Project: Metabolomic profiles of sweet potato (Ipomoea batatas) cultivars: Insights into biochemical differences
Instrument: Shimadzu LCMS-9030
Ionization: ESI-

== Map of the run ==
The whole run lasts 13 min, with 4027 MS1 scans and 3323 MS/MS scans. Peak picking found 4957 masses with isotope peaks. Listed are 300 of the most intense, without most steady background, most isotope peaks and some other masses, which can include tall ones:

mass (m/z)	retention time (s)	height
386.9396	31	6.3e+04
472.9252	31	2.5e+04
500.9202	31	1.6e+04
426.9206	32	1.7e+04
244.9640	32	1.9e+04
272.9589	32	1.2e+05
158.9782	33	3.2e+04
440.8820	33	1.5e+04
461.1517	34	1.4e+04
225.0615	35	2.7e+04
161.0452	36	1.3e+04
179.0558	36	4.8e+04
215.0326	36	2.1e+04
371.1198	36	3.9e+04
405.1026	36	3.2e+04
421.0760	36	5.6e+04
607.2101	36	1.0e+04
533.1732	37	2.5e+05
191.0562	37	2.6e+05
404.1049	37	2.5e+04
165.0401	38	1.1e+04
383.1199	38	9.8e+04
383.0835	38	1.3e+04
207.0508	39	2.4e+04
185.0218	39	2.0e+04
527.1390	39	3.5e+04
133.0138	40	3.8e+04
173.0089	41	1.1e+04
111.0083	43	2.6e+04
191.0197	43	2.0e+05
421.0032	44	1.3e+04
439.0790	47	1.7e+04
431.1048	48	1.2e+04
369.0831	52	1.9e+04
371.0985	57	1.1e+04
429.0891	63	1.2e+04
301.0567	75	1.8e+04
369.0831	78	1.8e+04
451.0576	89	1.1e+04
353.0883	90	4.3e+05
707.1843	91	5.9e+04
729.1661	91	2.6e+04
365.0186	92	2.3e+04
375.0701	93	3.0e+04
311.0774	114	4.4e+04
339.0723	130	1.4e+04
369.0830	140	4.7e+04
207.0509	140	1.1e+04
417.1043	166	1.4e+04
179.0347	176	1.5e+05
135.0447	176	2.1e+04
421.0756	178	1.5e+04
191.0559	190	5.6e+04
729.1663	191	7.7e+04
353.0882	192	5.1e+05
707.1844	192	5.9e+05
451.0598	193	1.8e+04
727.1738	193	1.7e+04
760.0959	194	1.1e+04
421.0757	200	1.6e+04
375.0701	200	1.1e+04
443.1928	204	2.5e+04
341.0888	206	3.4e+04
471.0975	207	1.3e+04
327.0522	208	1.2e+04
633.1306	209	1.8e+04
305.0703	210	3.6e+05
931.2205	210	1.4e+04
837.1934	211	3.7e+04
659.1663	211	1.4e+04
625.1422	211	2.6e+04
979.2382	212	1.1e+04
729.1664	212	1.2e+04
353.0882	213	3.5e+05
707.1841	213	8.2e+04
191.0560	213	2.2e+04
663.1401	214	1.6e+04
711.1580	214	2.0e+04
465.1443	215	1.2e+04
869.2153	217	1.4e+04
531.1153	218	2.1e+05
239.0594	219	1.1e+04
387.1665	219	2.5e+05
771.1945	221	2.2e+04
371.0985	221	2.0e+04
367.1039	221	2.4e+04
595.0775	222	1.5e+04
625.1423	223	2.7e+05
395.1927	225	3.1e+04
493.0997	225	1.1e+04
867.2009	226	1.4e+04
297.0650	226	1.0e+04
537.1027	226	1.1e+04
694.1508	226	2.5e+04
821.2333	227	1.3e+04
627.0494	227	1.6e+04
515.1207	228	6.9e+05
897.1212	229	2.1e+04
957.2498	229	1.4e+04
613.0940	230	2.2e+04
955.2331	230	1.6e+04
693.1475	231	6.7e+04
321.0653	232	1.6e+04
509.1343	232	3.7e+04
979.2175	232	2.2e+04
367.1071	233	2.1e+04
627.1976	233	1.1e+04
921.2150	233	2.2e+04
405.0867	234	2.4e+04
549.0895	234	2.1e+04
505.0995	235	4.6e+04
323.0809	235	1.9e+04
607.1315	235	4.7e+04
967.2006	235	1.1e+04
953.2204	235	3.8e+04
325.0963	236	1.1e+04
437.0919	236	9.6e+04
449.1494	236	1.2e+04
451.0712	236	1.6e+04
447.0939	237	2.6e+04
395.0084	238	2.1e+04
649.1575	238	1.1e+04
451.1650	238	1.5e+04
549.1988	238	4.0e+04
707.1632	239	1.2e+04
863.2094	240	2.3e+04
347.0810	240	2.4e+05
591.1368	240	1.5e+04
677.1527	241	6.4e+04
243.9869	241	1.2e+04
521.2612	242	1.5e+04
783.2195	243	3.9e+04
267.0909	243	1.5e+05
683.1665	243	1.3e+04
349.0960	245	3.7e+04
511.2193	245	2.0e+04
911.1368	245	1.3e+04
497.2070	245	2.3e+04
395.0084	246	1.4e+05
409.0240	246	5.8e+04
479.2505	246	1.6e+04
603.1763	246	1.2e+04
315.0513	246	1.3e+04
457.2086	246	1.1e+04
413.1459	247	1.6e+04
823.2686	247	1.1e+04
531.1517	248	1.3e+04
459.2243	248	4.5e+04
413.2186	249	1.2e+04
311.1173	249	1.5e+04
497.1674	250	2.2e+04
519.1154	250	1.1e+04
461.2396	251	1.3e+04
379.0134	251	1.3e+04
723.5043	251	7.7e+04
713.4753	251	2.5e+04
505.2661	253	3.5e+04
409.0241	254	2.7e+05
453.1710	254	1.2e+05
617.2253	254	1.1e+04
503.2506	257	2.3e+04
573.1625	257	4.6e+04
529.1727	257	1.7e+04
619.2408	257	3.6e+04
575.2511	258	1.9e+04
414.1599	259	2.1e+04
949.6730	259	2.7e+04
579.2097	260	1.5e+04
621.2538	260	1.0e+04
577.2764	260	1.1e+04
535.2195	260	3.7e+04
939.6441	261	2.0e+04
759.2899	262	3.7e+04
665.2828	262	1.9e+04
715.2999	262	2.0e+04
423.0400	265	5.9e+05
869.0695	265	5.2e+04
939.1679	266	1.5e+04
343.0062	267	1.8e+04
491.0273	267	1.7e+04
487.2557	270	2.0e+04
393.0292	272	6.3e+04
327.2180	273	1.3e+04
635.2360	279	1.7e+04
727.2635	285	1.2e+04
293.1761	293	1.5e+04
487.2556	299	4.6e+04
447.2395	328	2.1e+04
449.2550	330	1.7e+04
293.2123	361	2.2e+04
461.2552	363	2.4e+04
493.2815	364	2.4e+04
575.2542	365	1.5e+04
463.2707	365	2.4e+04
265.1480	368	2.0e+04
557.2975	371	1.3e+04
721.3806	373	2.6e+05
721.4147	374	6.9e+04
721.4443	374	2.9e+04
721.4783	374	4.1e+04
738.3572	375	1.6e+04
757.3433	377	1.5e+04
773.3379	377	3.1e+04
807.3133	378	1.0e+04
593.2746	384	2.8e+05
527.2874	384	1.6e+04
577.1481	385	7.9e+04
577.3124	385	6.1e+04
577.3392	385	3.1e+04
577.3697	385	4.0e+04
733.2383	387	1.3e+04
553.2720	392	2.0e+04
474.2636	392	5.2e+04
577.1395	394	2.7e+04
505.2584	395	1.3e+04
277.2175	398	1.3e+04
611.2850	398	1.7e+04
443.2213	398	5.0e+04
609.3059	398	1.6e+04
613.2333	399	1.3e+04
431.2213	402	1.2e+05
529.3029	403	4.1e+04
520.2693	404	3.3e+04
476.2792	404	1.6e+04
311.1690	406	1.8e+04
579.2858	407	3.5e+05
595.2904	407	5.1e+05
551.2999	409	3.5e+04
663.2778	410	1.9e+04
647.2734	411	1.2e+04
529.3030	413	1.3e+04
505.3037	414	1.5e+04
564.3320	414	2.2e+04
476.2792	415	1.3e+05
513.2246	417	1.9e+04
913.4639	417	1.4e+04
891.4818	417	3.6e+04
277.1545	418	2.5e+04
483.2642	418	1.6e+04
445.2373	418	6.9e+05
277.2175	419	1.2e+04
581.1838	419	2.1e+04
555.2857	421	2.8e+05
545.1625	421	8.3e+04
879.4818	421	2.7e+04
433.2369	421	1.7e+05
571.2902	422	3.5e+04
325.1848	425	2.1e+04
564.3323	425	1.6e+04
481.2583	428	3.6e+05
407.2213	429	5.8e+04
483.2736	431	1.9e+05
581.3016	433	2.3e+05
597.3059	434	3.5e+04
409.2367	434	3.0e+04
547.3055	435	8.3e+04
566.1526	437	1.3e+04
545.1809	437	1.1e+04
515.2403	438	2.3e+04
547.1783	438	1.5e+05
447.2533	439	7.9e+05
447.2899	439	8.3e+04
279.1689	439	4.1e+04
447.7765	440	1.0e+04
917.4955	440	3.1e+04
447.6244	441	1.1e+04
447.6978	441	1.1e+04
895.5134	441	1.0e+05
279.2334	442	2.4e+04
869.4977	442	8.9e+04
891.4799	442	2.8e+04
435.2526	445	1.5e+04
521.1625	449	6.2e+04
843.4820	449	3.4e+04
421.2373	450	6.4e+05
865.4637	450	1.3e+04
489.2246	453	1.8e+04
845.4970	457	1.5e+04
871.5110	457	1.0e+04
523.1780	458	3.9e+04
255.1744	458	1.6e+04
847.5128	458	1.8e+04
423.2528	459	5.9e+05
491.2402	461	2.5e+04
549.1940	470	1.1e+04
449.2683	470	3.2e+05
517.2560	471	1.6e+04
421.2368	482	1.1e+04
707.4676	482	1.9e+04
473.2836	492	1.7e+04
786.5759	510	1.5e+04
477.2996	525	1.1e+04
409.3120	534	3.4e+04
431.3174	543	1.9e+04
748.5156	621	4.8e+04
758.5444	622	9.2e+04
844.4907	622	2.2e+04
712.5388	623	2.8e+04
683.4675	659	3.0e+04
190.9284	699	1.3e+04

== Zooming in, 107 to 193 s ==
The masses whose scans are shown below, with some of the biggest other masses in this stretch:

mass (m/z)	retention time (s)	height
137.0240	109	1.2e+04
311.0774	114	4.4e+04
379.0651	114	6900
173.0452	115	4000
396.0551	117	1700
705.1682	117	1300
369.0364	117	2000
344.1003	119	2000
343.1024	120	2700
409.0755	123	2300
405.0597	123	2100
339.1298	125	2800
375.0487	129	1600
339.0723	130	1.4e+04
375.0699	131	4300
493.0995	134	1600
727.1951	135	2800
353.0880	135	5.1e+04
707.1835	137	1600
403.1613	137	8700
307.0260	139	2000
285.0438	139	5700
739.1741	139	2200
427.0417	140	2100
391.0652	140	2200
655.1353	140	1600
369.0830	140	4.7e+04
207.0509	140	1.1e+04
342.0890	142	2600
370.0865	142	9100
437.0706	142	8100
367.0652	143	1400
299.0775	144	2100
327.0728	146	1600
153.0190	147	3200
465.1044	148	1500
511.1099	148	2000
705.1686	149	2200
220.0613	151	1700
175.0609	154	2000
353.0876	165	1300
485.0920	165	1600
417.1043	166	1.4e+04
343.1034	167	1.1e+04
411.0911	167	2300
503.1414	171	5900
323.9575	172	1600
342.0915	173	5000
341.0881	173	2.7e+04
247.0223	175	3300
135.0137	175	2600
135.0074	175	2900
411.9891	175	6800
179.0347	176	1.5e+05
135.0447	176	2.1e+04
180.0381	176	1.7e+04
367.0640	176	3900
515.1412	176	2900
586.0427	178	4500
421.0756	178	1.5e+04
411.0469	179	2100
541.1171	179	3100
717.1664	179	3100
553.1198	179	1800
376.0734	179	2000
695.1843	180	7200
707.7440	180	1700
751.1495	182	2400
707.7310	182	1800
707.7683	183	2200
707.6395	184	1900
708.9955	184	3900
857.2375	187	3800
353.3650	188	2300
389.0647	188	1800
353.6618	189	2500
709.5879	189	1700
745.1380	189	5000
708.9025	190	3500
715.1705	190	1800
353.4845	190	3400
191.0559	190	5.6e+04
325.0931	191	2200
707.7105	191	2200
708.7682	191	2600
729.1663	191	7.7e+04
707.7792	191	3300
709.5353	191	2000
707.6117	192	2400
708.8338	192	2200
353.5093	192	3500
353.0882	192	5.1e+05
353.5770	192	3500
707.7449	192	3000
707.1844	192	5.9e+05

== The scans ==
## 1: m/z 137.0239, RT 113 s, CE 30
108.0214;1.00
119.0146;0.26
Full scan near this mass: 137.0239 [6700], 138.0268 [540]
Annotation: Tentative composition C7H5O3-. May be an in-source fragment.
Peak formulas, by exact mass: 108.0214 C6H4O2-•

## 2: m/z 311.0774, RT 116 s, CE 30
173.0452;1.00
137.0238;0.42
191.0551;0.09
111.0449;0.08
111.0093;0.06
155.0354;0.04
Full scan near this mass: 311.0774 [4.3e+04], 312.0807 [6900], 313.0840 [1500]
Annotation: Composition C14H15O8-; not identified further. Likely class: Organooxygen compounds.
Peak formulas, by exact mass: 191.0551 C7H11O6- | 173.0452 C7H9O5- | 137.0238 C7H5O3- | 111.0449 C6H7O2- | 111.0093 C5H3O3-

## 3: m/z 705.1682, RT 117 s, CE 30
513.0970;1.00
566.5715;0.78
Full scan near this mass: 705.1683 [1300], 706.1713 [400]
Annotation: Tentative composition C32H33O18-. This ion alone may not settle the call. Some main peaks are unassigned, so the spectrum may be mixed.

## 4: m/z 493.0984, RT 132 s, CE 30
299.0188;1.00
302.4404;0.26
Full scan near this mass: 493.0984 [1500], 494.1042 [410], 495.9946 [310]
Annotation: Composition C22H21O13-; not identified further. A better scan would help confirm this.

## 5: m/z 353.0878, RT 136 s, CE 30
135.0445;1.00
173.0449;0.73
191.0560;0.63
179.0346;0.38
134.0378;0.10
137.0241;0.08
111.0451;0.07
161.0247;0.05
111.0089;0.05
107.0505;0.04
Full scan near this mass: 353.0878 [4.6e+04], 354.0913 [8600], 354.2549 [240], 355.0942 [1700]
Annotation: Composition C16H17O9-; not identified further. Likely class: Organooxygen compounds.
Peak formulas, by exact mass: 191.0560 C7H11O6- | 179.0346 C9H7O4- | 173.0449 C7H9O5- | 161.0247 C9H5O3- | 137.0241 C7H5O3- | 135.0445 C8H7O2- | 134.0378 C8H6O2-• | 111.0451 C6H7O2- | 111.0089 C5H3O3- | 107.0505 C7H7O-

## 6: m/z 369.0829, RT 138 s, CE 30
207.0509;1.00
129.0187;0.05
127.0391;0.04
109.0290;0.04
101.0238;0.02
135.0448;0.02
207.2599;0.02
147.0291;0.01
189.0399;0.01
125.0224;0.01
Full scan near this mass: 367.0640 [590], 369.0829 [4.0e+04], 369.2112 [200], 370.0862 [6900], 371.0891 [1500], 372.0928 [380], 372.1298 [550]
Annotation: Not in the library, but it fragments like 1-Caffeoylquinic acid (O=C(C=Cc1ccc(O)c(O)c1)OC1(C(=O)O)CC(O)C(O)C(O)C1) offset by +15.9949 = +O. So [M-H]- of C16H18O10. Probably an extra oxygen (hydroxylated or oxidized form); the site is not known. The link is tentative.
Peak formulas, by exact mass: 207.0509 C7H11O7- | 189.0399 C7H9O6- | 135.0448 C8H7O2- | 127.0391 C6H7O3- | 109.0290 C6H5O2- | 101.0238 C4H5O3-

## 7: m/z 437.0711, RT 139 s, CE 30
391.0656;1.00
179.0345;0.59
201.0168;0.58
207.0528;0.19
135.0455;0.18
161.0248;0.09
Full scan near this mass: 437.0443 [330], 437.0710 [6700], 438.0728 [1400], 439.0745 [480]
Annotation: Appears at about the same time as scan 6, and together they fit one molecule, C16H18O10, as [M-H]- there and [M-H+HCOONa]- here. So this ion is probably C17H18NaO12-.
Peak formulas, by exact mass: 391.0656 C16H16NaO10- | 201.0168 C9H6NaO4- | 179.0345 C9H7O4- | 161.0248 C9H5O3- | 135.0455 C8H7O2-

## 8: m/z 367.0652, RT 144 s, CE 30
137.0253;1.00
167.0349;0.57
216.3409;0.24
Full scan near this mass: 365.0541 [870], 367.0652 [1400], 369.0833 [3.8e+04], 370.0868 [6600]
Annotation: Tentative composition C14H16NaO10-. This ion alone may not settle the call.

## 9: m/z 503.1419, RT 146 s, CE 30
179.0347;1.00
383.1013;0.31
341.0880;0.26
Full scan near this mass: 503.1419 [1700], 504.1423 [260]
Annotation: Ion C21H27O14-, likely [M-H]- of C21H28O14; structure open.
Possible structures for C21H28O14 [M-H]- (probability): 0.35 O=C(C=Cc1ccc(OC2OC(CO)C(O)C(O)C2O)c(O)c1)OC1OC(CO)C(O)C(O)C1O | 0.08 O=C(C=Cc1ccc(O)c(O)c1)OC1OC(COC2OC(CO)C(O)C(O)C2O)C(O)C(O)C1O | 0.08 O=C(C=Cc1ccc(O)c(OC2OC(CO)C(O)C(O)C2O)c1)OC1OC(CO)C(O)C(O)C1O | 0.49 not listed
Peak formulas, by exact mass: 341.0880 C15H17O9- | 179.0347 C9H7O4-

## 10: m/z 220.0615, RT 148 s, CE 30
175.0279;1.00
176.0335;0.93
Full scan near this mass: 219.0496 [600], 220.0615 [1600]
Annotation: Ion C11H10NO4-, likely [M-H]- of C11H11NO4; structure open.
Peak formulas, by exact mass: 175.0279 C9H5NO3-•

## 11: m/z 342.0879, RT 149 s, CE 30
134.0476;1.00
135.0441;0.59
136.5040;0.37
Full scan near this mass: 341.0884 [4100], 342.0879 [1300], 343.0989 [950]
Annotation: [M+HCOO]- of C11H15N5O3S; probably 5'-methylthioadenosine, CSCC1OC(n2cnc3c(N)ncnc32)C(O)C1O or a near isomer. A better scan would help confirm this.
Peak formulas, by exact mass: 135.0441 C8H7O2- | 134.0476 C5H4N5-

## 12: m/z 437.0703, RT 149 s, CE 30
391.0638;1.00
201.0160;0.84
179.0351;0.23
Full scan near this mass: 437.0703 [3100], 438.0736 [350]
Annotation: Comes out with scan 6, and together they fit one molecule, C16H18O10, as [M-H]- there and [M-H+HCOONa]- here. That would make the ion C17H18NaO12-.
Peak formulas, by exact mass: 391.0638 C16H16NaO10- | 201.0160 C9H6NaO4- | 179.0351 C9H7O4-

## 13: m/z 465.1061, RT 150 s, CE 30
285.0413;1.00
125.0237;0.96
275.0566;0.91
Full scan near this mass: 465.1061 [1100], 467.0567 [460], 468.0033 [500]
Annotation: Ion C21H21O12-, likely [M-H]- of C21H22O12; structure open.
Peak formulas, by exact mass: 285.0413 C15H9O6- | 275.0566 C14H11O6- | 125.0237 C6H5O3-

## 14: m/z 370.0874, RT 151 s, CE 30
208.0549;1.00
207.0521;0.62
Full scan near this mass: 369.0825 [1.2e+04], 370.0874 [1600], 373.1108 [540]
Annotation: Composition C16H17O10-; not identified further. What was isolated is the M+1 isotope of that ion.

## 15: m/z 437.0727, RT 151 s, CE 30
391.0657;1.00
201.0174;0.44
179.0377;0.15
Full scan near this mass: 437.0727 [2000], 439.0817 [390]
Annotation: This mass peaks at the same time as that of scan 6, and the two masses fit one molecule, C16H18O10, as [M-H]- there and [M-H+HCOONa]- here. The ion is then C17H18NaO12-.
Peak formulas, by exact mass: 391.0657 C16H16NaO10- | 201.0174 C9H6NaO4-

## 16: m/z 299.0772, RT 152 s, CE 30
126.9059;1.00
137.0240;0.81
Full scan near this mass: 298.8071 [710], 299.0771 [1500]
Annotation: Composition C13H15O8-; not identified further. A better scan would help confirm this. Some main peaks are unassigned, so the spectrum may be mixed.

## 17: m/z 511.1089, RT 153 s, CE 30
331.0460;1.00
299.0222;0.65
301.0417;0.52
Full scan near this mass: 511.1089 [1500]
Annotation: Appears at about the same time as scan 13, and the two masses fit one molecule, C21H22O12, as [M-H]- there and [M+HCOO]- here. So this ion is probably C22H23O14-.
Peak formulas, by exact mass: 331.0460 C16H11O8- | 301.0417 C8H13O12-

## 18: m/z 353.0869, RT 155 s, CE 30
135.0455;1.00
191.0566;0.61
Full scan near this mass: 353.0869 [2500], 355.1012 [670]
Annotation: [M-H]- of C16H18O9: Chlorogenic Acid, O=C(C=Cc1ccc(O)c(O)c1)OC1CC(O)(C(=O)O)CC(O)C1O, or an isomer much like it.
Possible structures for C16H18O9 [M-H]- (probability): 0.46 Chlorogenic Acid, O=C(C=Cc1ccc(O)c(O)c1)OC1CC(O)(C(=O)O)CC(O)C1O | 0.12 Cryptochlorogenic acid, O=C(C=Cc1ccc(O)c(O)c1)OC1C(O)CC(O)(C(=O)O)CC1O | 0.42 not listed
Peak formulas, by exact mass: 191.0566 C7H11O6- | 135.0455 C8H7O2-

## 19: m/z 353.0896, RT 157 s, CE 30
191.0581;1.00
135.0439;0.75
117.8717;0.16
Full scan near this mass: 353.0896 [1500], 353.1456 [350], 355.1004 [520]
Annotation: Composition C16H17O9-; not identified further. A better scan would help confirm this. Some main peaks are unassigned, so the spectrum may be mixed.

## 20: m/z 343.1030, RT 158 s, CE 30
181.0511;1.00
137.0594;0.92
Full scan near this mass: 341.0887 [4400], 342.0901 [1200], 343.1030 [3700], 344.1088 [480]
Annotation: Tentative composition C15H19O9-.
Peak formulas, by exact mass: 181.0511 C9H9O4-

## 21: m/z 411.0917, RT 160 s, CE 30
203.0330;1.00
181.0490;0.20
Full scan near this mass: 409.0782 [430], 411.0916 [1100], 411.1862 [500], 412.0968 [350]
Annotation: Tentative composition C16H20NaO11-. This ion alone may not settle the call.
Peak formulas, by exact mass: 203.0330 C9H8NaO4- | 181.0490 C7H10NaO4-

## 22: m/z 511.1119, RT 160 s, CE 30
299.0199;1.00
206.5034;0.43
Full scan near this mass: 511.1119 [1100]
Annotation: Comes out with scan 13, and the two masses fit one molecule, C21H22O12, as [M-H]- there and [M+HCOO]- here. That would make the ion C22H23O14-.

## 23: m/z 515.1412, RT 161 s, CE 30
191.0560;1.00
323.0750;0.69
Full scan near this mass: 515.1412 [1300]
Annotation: Tentative composition C22H27O14-.
Peak formulas, by exact mass: 191.0560 C7H11O6-

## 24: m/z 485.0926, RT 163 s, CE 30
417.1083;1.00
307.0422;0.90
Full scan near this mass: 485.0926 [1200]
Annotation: Tentative composition C20H21O14-. A better scan would help confirm this. Some main peaks are unassigned, so the spectrum may be mixed.

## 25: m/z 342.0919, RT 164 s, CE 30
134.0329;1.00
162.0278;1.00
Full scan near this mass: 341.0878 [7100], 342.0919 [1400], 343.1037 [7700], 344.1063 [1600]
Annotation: Composition C15H17O9-; not identified further. What was isolated is the M+1 isotope of that ion.

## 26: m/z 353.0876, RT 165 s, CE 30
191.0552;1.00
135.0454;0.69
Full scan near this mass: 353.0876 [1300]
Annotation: Likely Chlorogenic Acid, O=C(C=Cc1ccc(O)c(O)c1)OC1CC(O)(C(=O)O)CC(O)C1O (C16H18O9, [M-H]-). Likely class: Cinnamic acids and derivatives.
Possible structures for C16H18O9 [M-H]- (probability): 0.84 Chlorogenic Acid, O=C(C=Cc1ccc(O)c(O)c1)OC1CC(O)(C(=O)O)CC(O)C1O | 0.04 Cryptochlorogenic acid, O=C(C=Cc1ccc(O)c(O)c1)OC1C(O)CC(O)(C(=O)O)CC1O | 0.12 not listed
Peak formulas, by exact mass: 191.0552 C7H11O6- quinate | 135.0454 C8H7O2- (*C=Cc1ccc(O)c(O)c1)

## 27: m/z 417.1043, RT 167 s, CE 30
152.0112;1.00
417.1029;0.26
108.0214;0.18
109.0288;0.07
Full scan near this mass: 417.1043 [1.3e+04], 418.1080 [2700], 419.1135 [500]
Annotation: Tentatively O=C(O)c1cc(OC2OCC(O)C(O)C2OC2OCC(O)(CO)C2O)ccc1O or a related isomer (C17H22O12, [M-H]-). Likely class: Organooxygen compounds.
Possible structures for C17H22O12 [M-H]- (probability): 0.30 O=C(O)c1cc(OC2OCC(O)C(O)C2OC2OCC(O)(CO)C2O)ccc1O | 0.70 not listed
Peak formulas, by exact mass: 417.1029 C17H21O12- (precursor) | 152.0112 C7H4O4-• | 109.0288 C6H5O2- | 108.0214 C6H4O2-•

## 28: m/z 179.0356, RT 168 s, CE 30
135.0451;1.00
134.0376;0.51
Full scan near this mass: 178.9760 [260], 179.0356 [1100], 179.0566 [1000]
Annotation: Likely Caffeic acid, O=C(O)C=Cc1ccc(O)c(O)c1 (C9H8O4, [M-H]-). The spectrum may be mixed.
Possible structures for C9H8O4 [M-H]- (probability): 0.73 Caffeic acid, O=C(O)C=Cc1ccc(O)c(O)c1 | 0.27 not listed
Peak formulas, by exact mass: 135.0451 C8H7O2- | 134.0376 C8H6O2-•

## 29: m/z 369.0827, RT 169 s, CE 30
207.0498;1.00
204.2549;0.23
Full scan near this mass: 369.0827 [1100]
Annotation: Composition C16H17O10-; not identified further. A better scan would help confirm this.

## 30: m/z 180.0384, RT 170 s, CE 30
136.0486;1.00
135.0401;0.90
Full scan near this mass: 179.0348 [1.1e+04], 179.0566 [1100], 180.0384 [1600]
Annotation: Tentative composition C9H7O4-. What was isolated is the M+1 isotope of that ion.

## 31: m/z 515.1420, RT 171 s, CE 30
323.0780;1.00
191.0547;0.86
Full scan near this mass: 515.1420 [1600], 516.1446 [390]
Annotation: Tentative composition C22H27O14-.
Peak formulas, by exact mass: 323.0780 C15H15O8-

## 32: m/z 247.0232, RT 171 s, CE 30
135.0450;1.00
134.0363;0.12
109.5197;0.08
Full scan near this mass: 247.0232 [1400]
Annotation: Appears at about the same time as scan 28, and together they fit one molecule, C9H8O4, as [M-H]- there and [M-H+HCOONa]- here. So this ion is probably C10H8NaO6-.
Peak formulas, by exact mass: 135.0450 C8H7O2- | 134.0363 C8H6O2-•

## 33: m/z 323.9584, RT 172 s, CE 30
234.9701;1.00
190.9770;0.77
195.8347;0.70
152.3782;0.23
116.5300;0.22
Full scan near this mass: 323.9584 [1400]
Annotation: Reads as inorganic or metal-containing ion. A better scan would help confirm this.

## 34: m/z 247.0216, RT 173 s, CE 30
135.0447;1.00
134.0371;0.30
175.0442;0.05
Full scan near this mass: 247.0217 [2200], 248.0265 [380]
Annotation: Appears at about the same time as scan 28, and together they fit one molecule, C9H8O4, as [M-H]- there and [M-H+HCOONa]- here. The ion is then C10H8NaO6-.
Peak formulas, by exact mass: 135.0447 C8H7O2- | 134.0371 C8H6O2-•

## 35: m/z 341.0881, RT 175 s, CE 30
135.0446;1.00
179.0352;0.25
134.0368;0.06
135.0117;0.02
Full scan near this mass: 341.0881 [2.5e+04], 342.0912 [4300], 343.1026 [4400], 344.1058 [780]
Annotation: Ion C15H17O9-, likely [M-H]- of C15H18O9; structure open. Likely class: Organooxygen compounds.
Possible structures for C15H18O9 [M-H]- (probability): 0.10 Glucocaffeic acid, O=C(O)C=Cc1ccc(OC2OC(CO)C(O)C(O)C2O)c(O)c1 | 0.10 Caffeic acid hexoside, O=C(C=Cc1ccc(O)c(O)c1)OC1OC(CO)C(O)C(O)C1O | 0.06 Caffeic acid 3-glucoside, O=C(O)C=Cc1ccc(O)c(OC2OC(CO)C(O)C(O)C2O)c1 | 0.74 not listed
Peak formulas, by exact mass: 179.0352 C9H7O4- | 135.0446 C8H7O2-

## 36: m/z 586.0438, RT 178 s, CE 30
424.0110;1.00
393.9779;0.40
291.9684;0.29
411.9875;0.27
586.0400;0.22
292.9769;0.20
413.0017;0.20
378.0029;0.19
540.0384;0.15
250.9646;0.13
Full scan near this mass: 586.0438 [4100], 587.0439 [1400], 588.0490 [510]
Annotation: Mass differences fit CH2O2 to 540.0384. Tentative formulas, best first: C20H16N3O18- 0.14.

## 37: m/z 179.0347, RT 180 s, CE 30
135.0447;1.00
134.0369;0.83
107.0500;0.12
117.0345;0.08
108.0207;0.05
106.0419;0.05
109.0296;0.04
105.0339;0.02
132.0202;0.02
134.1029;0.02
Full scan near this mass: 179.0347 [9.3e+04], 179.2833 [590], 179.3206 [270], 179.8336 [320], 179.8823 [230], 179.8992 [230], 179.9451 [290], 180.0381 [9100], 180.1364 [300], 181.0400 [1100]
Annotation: Neutral formula C9H8O4 ([M-H]-); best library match Caffeic acid, SMILES O=C(O)C=Cc1ccc(O)c(O)c1. No standard was run, so an isomer is possible. Class: Phenylpropanoids and polyketides > Cinnamic acids and derivatives.
Peak formulas, by exact mass: 135.0447 C8H7O2- | 134.0369 C8H6O2-• | 117.0345 C8H5O- | 109.0296 C6H5O2- (*c1ccc(O)c(O)c1) | 107.0500 C7H7O-

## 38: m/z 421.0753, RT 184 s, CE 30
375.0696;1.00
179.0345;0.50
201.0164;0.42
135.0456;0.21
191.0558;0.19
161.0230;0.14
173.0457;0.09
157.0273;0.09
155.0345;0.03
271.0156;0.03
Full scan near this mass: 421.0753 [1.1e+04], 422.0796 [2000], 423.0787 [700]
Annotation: Tentative composition C17H18NaO11-. This ion alone may not settle the call.
Peak formulas, by exact mass: 375.0696 C16H16NaO9- | 201.0164 C9H6NaO4- | 191.0558 C7H11O6- | 179.0345 C9H7O4- | 173.0457 C7H9O5- | 157.0273 C8H6NaO2- | 135.0456 C8H7O2-

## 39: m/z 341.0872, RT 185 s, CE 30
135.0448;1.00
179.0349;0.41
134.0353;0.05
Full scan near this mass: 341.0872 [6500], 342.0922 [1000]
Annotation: Ion C15H17O9-, likely [M-H]- of C15H18O9; structure open. Likely class: Organooxygen compounds.
Possible structures for C15H18O9 [M-H]- (probability): 0.10 Glucocaffeic acid, O=C(O)C=Cc1ccc(OC2OC(CO)C(O)C(O)C2O)c(O)c1 | 0.10 Caffeic acid hexoside, O=C(C=Cc1ccc(O)c(O)c1)OC1OC(CO)C(O)C(O)C1O | 0.06 Caffeic acid 3-glucoside, O=C(O)C=Cc1ccc(O)c(OC2OC(CO)C(O)C(O)C2O)c1 | 0.74 not listed
Peak formulas, by exact mass: 179.0349 C9H7O4- | 135.0448 C8H7O2-

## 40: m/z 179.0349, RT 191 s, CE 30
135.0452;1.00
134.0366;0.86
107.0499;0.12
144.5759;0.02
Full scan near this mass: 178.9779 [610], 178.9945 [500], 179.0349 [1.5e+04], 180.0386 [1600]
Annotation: Likely Caffeic acid, O=C(O)C=Cc1ccc(O)c(O)c1 (C9H8O4, [M-H]-).
Possible structures for C9H8O4 [M-H]- (probability): 0.73 Caffeic acid, O=C(O)C=Cc1ccc(O)c(O)c1 | 0.27 not listed
Peak formulas, by exact mass: 135.0452 C8H7O2- | 134.0366 C8H6O2-• | 107.0499 C7H7O-

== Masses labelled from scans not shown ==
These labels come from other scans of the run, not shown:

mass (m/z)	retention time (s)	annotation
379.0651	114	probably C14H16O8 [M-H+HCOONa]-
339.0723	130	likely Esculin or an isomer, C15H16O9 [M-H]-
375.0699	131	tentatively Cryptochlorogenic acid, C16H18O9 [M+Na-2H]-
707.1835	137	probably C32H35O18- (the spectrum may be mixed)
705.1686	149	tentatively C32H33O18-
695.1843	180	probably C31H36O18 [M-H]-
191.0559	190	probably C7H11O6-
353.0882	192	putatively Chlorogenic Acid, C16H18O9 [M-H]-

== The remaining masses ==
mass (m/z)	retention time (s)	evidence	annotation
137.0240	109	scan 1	tentatively C7H5O3-
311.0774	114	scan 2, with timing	probably [M-H]- of the molecule that gives 379.0651 (C14H16O8)
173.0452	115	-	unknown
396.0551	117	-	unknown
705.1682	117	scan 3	tentatively C32H33O18- (the spectrum may be mixed)
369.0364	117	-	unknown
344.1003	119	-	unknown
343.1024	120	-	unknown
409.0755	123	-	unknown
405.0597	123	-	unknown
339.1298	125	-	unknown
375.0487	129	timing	probably [M+Cl]- of the molecule that gives 339.0723 (likely Esculin or an isomer)
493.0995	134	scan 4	probably C22H21O13-
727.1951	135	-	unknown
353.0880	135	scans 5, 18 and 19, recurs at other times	Chlorogenic Acid or an isomer, C16H18O9 [M-H]- (perhaps background, or a peak's tail)
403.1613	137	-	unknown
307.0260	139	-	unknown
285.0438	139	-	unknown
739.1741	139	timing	probably [2M-H]- of the molecule that gives 369.0830 (C16H18O10)
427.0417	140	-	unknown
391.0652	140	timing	probably [M+Na-2H]- of the molecule that gives 369.0830 (C16H18O10)
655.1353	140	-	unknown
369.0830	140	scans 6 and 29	probably C16H18O10 [M-H]-
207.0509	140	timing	probably an in-source fragment of the molecule that gives 369.0830 (C16H18O10)
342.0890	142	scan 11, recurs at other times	likely 5'-methylthioadenosine or an isomer, C11H15N5O3S [M+HCOO]- (perhaps background, or a peak's tail)
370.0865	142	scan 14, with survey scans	probably an isotope peak of 369.0830
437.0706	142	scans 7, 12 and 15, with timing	probably [M-H+HCOONa]- of the molecule that gives 369.0830 (C16H18O10)
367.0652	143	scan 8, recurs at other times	tentatively C14H16NaO10- (perhaps background, or a peak's tail)
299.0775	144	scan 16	probably C13H15O8- (the spectrum may be mixed)
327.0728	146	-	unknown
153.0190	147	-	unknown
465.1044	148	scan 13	probably C21H22O12 [M-H]-
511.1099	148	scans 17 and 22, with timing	probably [M+HCOO]- of the molecule that gives 465.1044 (C21H22O12)
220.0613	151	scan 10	probably C11H11NO4 [M-H]-
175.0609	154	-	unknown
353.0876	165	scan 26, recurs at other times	likely Chlorogenic Acid, C16H18O9 [M-H]- (perhaps background, or a peak's tail)
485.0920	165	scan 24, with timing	tentatively C20H21O14- (the spectrum may be mixed), though it may just be [M-H+HCOONa]- of the molecule that gives 417.1043 (C17H22O12)
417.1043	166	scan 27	tentatively O=C(O)c1cc(OC2OCC(O)C(O)C2OC2OCC(O)(CO)C2O)ccc1O or an isomer, C17H22O12 [M-H]-
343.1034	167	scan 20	tentatively C15H19O9-
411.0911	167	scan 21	tentatively C16H20NaO11-
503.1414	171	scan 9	probably C21H28O14 [M-H]-
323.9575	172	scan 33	probably an inorganic or metal-containing ion
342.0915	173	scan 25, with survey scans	probably an isotope peak of 341.0881
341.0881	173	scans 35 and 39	probably C15H18O9 [M-H]-
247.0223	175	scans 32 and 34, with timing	probably [M-H+HCOONa]- of the molecule that gives 179.0347 (likely Caffeic acid)
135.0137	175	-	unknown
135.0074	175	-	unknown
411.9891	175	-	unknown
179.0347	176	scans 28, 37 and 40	likely Caffeic acid, C9H8O4 [M-H]- (the spectrum may be mixed)
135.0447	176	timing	probably an in-source fragment of the molecule that gives 341.0881 (C15H18O9)
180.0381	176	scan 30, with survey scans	probably an isotope peak of 179.0347
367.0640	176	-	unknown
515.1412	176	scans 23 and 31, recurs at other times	tentatively C22H27O14- (perhaps background, or a peak's tail)
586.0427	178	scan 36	unknown
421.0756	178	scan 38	tentatively C17H18NaO11-
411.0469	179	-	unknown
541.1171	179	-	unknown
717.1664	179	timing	probably [M+Na-2H]- of the molecule that gives 695.1843 (C31H36O18)
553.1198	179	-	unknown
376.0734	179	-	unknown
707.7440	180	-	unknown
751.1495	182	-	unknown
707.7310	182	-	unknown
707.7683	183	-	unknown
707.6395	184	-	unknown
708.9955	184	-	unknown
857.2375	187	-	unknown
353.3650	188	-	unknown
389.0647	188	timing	probably [M+Cl]- of the molecule that gives 353.0882 (putatively Chlorogenic Acid)
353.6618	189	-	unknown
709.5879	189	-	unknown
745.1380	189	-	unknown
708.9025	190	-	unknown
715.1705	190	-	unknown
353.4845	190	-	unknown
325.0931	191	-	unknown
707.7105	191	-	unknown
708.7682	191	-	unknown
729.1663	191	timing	probably [2M+Na-2H]- of the molecule that gives 353.0882 (putatively Chlorogenic Acid)
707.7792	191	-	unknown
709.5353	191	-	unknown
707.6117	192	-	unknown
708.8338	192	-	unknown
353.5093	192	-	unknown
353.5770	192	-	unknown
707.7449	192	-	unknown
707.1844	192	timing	probably [2M-H]- of the molecule that gives 353.0882 (putatively Chlorogenic Acid)

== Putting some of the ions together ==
- At 114 s, 2 masses probably come from one molecule, C14H16O8: 379.0651 [M-H+HCOONa]- and 311.0774 [M-H]-.
- At 130 s, 2 masses probably come from one molecule, likely Esculin or an isomer (C15H16O9): 339.0723 [M-H]- and 375.0487 [M+Cl]-.
- At 140 s, 5 masses probably come from one molecule, C16H18O10: 369.0830 [M-H]-, 391.0652 [M+Na-2H]-, 437.0706 [M-H+HCOONa]-, 739.1741 [2M-H]- and 207.0509 fragment.
- At 148 s, 2 masses probably come from one molecule, C21H22O12: 465.1044 [M-H]- and 511.1099 [M+HCOO]-.
- At 173 s, 2 masses probably come from one molecule, C15H18O9: 341.0881 [M-H]- and 135.0447 fragment.
- At 176 s, 2 masses probably come from one molecule, likely Caffeic acid (C9H8O4): 179.0347 [M-H]- and 247.0223 [M-H+HCOONa]-.
- At 180 s, 2 masses probably come from one molecule, C31H36O18: 695.1843 [M-H]- and 717.1664 [M+Na-2H]-.
- At 192 s, 4 masses probably come from one molecule, putatively Chlorogenic Acid (C16H18O9): 353.0882 [M-H]-, 389.0647 [M+Cl]-, 707.1844 [2M-H]- and 729.1663 [2M+Na-2H]-.